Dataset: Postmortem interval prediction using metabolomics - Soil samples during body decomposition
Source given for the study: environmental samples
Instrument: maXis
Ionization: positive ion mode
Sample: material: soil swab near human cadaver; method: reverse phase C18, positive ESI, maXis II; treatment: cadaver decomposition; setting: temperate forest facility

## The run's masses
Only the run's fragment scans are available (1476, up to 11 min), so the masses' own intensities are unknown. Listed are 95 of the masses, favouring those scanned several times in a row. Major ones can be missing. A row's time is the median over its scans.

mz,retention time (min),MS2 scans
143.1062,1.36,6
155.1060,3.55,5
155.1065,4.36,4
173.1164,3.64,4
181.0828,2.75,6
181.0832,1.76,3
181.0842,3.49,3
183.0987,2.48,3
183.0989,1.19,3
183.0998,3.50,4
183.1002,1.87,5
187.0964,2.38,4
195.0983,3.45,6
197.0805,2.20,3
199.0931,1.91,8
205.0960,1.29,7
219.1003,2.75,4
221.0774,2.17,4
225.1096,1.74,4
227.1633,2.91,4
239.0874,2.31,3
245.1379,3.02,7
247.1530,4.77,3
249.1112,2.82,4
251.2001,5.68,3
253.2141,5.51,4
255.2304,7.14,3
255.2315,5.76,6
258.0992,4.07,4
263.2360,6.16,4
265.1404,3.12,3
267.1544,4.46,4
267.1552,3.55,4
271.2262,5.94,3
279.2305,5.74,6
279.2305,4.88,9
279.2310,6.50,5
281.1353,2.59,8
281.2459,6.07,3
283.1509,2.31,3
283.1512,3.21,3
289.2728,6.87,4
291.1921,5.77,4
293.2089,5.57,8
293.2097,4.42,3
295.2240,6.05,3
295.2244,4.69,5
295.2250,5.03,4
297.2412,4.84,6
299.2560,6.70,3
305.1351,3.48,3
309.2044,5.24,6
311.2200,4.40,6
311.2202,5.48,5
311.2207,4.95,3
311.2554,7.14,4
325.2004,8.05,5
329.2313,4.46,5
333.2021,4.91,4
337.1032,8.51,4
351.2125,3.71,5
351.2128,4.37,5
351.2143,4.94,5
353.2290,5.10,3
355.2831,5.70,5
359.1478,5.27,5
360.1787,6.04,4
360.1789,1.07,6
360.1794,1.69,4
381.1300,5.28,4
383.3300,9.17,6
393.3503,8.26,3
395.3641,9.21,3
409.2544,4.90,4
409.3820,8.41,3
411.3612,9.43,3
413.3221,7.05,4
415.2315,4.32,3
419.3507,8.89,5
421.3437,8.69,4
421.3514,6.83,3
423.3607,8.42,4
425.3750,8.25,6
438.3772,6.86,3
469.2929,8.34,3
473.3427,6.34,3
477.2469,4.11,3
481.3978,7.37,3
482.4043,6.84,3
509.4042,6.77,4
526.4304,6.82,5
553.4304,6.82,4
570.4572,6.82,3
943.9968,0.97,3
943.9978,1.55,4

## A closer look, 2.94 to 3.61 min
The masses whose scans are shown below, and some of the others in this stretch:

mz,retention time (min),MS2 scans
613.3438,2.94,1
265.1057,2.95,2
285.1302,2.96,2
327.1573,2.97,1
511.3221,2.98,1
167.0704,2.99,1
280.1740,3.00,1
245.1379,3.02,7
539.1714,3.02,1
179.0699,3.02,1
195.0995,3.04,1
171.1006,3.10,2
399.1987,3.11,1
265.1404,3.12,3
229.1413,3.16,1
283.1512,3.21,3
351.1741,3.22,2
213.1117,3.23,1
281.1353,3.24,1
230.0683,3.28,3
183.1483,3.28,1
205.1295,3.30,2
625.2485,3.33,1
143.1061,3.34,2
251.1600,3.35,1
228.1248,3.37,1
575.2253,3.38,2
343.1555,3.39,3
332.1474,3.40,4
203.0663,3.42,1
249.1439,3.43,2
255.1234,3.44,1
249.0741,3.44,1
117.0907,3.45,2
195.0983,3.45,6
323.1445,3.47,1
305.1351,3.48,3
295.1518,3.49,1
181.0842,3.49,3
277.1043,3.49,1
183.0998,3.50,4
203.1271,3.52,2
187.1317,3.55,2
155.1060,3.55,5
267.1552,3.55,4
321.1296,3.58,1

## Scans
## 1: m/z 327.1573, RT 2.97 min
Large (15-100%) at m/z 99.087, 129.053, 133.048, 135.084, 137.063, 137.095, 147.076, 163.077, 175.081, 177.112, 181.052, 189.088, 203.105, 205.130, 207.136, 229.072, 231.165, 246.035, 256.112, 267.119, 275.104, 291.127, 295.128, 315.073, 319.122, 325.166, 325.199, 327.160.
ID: Tentative composition C20H23O4+. A better scan would help confirm this. Much of the strong signal is not assigned to this ion.

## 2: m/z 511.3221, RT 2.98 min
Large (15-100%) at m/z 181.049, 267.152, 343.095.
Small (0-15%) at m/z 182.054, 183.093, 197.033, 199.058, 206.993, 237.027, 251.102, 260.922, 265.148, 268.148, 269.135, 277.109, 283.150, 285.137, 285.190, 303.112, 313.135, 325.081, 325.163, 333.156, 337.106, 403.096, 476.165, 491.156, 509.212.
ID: The ion is C26H48NaO8+. A better scan would help confirm this. Much of the strong signal is not assigned to this ion.

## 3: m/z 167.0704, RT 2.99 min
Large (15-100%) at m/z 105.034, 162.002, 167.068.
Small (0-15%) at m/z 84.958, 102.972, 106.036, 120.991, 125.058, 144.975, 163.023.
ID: [M+H]+ of C9H10O3; best candidate, uncertain: 2-Hydroxyethyl benzoate, O=C(OCCO)c1ccccc1. A better scan would help confirm this. (p = 0.61).
Peaks: 167.068 = precursor; 125.058 = C7H9O2+ (loss of C2H2O); 105.034 = C7H5O+ (loss of C2H6O2)
Possible structures for C9H10O3 [M+H]+ (probability): 61% 2-Hydroxyethyl benzoate, O=C(OCCO)c1ccccc1; 3% 2-phenyl-1,3-dioxolan-2-ol, OC1(c2ccccc2)OCCO1; 36% other

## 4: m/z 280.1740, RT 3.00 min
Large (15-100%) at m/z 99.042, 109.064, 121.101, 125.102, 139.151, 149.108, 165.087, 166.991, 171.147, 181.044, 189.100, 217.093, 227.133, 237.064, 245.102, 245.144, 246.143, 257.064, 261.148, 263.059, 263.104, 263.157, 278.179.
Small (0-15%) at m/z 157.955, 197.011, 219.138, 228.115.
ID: Tentative composition C12H26NO6+. Another ion of the same compound would help confirm this. Much of the strong signal is not assigned to this ion.

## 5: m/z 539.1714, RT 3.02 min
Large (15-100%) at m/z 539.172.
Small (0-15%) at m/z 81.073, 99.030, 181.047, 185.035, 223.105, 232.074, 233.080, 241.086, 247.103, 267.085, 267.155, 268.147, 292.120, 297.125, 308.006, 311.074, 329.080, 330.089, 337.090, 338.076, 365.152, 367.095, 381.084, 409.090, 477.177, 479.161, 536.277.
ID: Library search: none. Formula candidates: C20H31N2O15+ 0.10.

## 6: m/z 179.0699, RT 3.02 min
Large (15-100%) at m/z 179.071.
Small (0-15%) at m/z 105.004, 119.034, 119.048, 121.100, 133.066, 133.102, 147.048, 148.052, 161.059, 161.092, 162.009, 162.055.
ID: Ion C10H11O3+, likely [M+H]+ of C10H10O3; structure open.

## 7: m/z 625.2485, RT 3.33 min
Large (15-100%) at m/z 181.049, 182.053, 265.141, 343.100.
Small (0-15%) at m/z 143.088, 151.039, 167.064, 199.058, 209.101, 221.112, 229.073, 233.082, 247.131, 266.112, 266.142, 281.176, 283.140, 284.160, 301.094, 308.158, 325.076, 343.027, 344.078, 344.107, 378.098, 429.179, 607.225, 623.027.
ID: Tentative composition C30H41O14+. (p = 0.78).
Peaks: 325.076 = C11H17O11+; 283.140 = C11H23O8+; 281.176 = C16H25O4+; 265.141 = C15H21O4+; 247.131 = C15H19O3+; 233.082 = C13H13O4+; 229.073 = C10H13O6+; 199.058 = C9H11O5+; 181.049 = C9H9O4+
Possible structures for C30H40O14 [M+H]+ (probability): 29% COc1cc(C(=O)OCC2OC(OC3CC4(C)COC(C)(C3)C4(O)C=CC(C)=CC(=O)O)C(O)C(O)C2O)cc(OC)c1O; 6% O=C(O)c1cc2cc(c1)OCCOCCOCCOCCOc1cc(cc(C(=O)O)c1)OCCOCCOCCOCCO2; 65% other

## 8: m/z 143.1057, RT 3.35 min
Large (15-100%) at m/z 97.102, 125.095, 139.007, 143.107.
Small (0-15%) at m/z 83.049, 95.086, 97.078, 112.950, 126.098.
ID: Ion C8H15O2+, likely [M+H]+ of C8H14O2; structure open. (p = 0.86).
Peaks: 143.107 = precursor; 125.095 = C8H13O+ (loss of H2O); 97.102 = C7H13+ (loss of CH2O2); 95.086 = C7H11+ (loss of CH4O2); 83.049 = C5H7O+ (loss of C3H8O)
Possible structures for C8H14O2 [M+H]+ (probability): 16% 6,7-dimethyloxepan-2-one, CC1CCCC(=O)OC1C; 12% CCCC1CCCC(=O)O1; 7% gamma-Octanolactone, CCCCC1CCC(=O)O1; 65% other

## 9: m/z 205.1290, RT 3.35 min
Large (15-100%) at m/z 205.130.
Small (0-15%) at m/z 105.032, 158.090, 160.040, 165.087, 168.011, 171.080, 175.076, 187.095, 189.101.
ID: Tentative composition C10H18N2NaO+. A better scan would help confirm this.

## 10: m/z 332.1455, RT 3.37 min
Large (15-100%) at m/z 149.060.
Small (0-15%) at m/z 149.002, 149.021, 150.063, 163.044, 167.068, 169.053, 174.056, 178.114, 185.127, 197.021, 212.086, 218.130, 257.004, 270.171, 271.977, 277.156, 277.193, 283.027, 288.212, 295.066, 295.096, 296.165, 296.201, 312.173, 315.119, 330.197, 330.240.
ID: Tentative composition C18H22NO5+. A better scan would help confirm this. (p = 0.78).
Peaks: 315.119 = C18H19O5+ (loss of NH3); 174.056 = C10H8NO2+; 149.060 = C9H9O2+; 149.021 = C8H5O3+

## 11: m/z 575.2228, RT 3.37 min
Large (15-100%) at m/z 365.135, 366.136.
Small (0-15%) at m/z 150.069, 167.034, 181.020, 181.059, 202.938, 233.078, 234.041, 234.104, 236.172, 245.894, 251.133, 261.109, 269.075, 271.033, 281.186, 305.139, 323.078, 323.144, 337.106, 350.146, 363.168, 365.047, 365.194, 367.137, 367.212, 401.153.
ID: Ion C31H36NaO9+, likely [M+Na]+ of C31H36O9; structure open. A better scan would help confirm this. (p = 0.74)

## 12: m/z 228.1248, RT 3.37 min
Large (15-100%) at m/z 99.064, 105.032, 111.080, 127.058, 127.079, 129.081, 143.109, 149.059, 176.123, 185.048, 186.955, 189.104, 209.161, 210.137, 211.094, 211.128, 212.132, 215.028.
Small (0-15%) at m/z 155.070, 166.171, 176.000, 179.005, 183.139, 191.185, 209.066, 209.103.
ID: Tentative composition C11H18NO4+. A better scan would help confirm this.

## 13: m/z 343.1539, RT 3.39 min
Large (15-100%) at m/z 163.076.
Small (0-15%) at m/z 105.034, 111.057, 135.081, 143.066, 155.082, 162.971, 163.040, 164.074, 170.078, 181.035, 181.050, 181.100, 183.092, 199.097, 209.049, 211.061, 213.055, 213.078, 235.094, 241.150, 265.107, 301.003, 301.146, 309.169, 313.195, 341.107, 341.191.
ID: Likely Di(propylene glycol) dibenzoate, CC(COCC(C)OC(=O)c1ccccc1)OC(=O)c1ccccc1 (C20H22O5, [M+H]+). A better scan would help confirm this. (p = 0.72).
Peaks: 181.050 = C9H9O4+; 163.076 = C10H11O2+; 163.040 = C9H7O3+; 135.081 = C9H11O+; 105.034 = C7H5O+ benzoyl
Possible structures for C20H22O5 [M+H]+ (probability): 72% Di(propylene glycol) dibenzoate, CC(COCC(C)OC(=O)c1ccccc1)OC(=O)c1ccccc1; 4% 2-(2-benzoyloxypropoxy)propyl benzoate, CC(COC(=O)c1ccccc1)OCC(C)OC(=O)c1ccccc1; 24% other

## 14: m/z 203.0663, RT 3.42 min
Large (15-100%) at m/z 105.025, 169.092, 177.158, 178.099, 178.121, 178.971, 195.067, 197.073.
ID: Tentative composition C10H12NaO3+. Another ion of the same compound would help confirm this.

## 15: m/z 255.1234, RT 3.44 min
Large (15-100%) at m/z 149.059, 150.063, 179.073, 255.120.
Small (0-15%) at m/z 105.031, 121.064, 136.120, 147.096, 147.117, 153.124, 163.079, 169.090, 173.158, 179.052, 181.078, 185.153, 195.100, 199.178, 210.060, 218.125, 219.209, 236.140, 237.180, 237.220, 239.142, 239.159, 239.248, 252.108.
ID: Tentative composition C13H19O5+. A better scan would help confirm this. (p = 0.70).
Peaks: 255.120 = precursor; 195.100 = C11H15O3+ (loss of C2H4O2); 149.059 = C9H9O2+; 147.117 = C11H15+; 121.064 = C8H9O+
Possible structures for C13H18O5 [M+H]+ (probability): 49% 2-[2-(2-hydroxyethoxy)ethoxy]ethyl benzoate, O=C(OCCOCCOCCO)c1ccccc1; 51% other

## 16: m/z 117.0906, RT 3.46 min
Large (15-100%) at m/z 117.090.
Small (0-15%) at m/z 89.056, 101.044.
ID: The ion is C6H13O2+. A better scan would help confirm this.

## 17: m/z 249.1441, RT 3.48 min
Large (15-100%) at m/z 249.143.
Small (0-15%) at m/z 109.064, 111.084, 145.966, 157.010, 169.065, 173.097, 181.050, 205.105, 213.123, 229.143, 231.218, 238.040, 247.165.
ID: Tentative composition C13H22NaO3+. Another ion of the same compound would help confirm this.

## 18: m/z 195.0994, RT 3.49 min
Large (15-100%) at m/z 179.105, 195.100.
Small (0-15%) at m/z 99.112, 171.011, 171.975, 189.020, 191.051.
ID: Tentative composition C11H15O3+. A better scan would help confirm this.

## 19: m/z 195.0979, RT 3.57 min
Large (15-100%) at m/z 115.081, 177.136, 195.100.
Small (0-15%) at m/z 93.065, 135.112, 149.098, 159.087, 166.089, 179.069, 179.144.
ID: Tentative composition C9H16NaO3+. Another ion of the same compound would help confirm this.

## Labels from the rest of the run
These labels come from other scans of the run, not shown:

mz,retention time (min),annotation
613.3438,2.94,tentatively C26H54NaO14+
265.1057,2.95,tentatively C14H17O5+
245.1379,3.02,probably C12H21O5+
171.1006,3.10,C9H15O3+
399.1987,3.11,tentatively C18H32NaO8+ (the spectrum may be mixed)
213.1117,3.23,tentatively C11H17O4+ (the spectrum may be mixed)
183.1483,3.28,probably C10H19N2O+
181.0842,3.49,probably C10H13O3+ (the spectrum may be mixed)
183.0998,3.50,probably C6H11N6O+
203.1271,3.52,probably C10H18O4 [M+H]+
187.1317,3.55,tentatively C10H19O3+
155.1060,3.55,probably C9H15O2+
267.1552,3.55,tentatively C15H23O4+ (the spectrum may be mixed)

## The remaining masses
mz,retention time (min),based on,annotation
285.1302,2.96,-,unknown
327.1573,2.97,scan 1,tentatively C20H23O4+ (the spectrum may be mixed)
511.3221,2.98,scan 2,probably C26H48NaO8+ (the spectrum may be mixed)
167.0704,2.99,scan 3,"tentatively 2-Hydroxyethyl benzoate, C9H10O3 [M+H]+, usually a lab contaminant"
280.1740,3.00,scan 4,tentatively C12H26NO6+ (the spectrum may be mixed)
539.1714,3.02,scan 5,unknown
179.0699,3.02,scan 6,probably C10H10O3 [M+H]+
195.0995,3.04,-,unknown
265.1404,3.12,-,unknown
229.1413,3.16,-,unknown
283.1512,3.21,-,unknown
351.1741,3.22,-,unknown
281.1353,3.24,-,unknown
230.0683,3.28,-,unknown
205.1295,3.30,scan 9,tentatively C10H18N2NaO+
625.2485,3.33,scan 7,tentatively C30H41O14+
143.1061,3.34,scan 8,probably C8H14O2 [M+H]+
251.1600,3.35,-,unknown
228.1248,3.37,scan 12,tentatively C11H18NO4+
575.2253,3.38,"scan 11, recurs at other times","probably C31H36O9 [M+Na]+ (perhaps background, or a peak's tail)"
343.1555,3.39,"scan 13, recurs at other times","likely Di(propylene glycol) dibenzoate, C20H22O5 [M+H]+, usually a lab contaminant (perhaps background, or a peak's tail)"
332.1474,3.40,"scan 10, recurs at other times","tentatively C18H22NO5+ (perhaps background, or a peak's tail)"
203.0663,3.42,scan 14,tentatively C10H12NaO3+
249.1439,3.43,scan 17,tentatively C13H22NaO3+
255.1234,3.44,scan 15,tentatively C13H19O5+
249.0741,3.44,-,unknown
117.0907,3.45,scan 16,probably C6H13O2+
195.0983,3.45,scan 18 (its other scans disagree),tentatively C11H15O3+
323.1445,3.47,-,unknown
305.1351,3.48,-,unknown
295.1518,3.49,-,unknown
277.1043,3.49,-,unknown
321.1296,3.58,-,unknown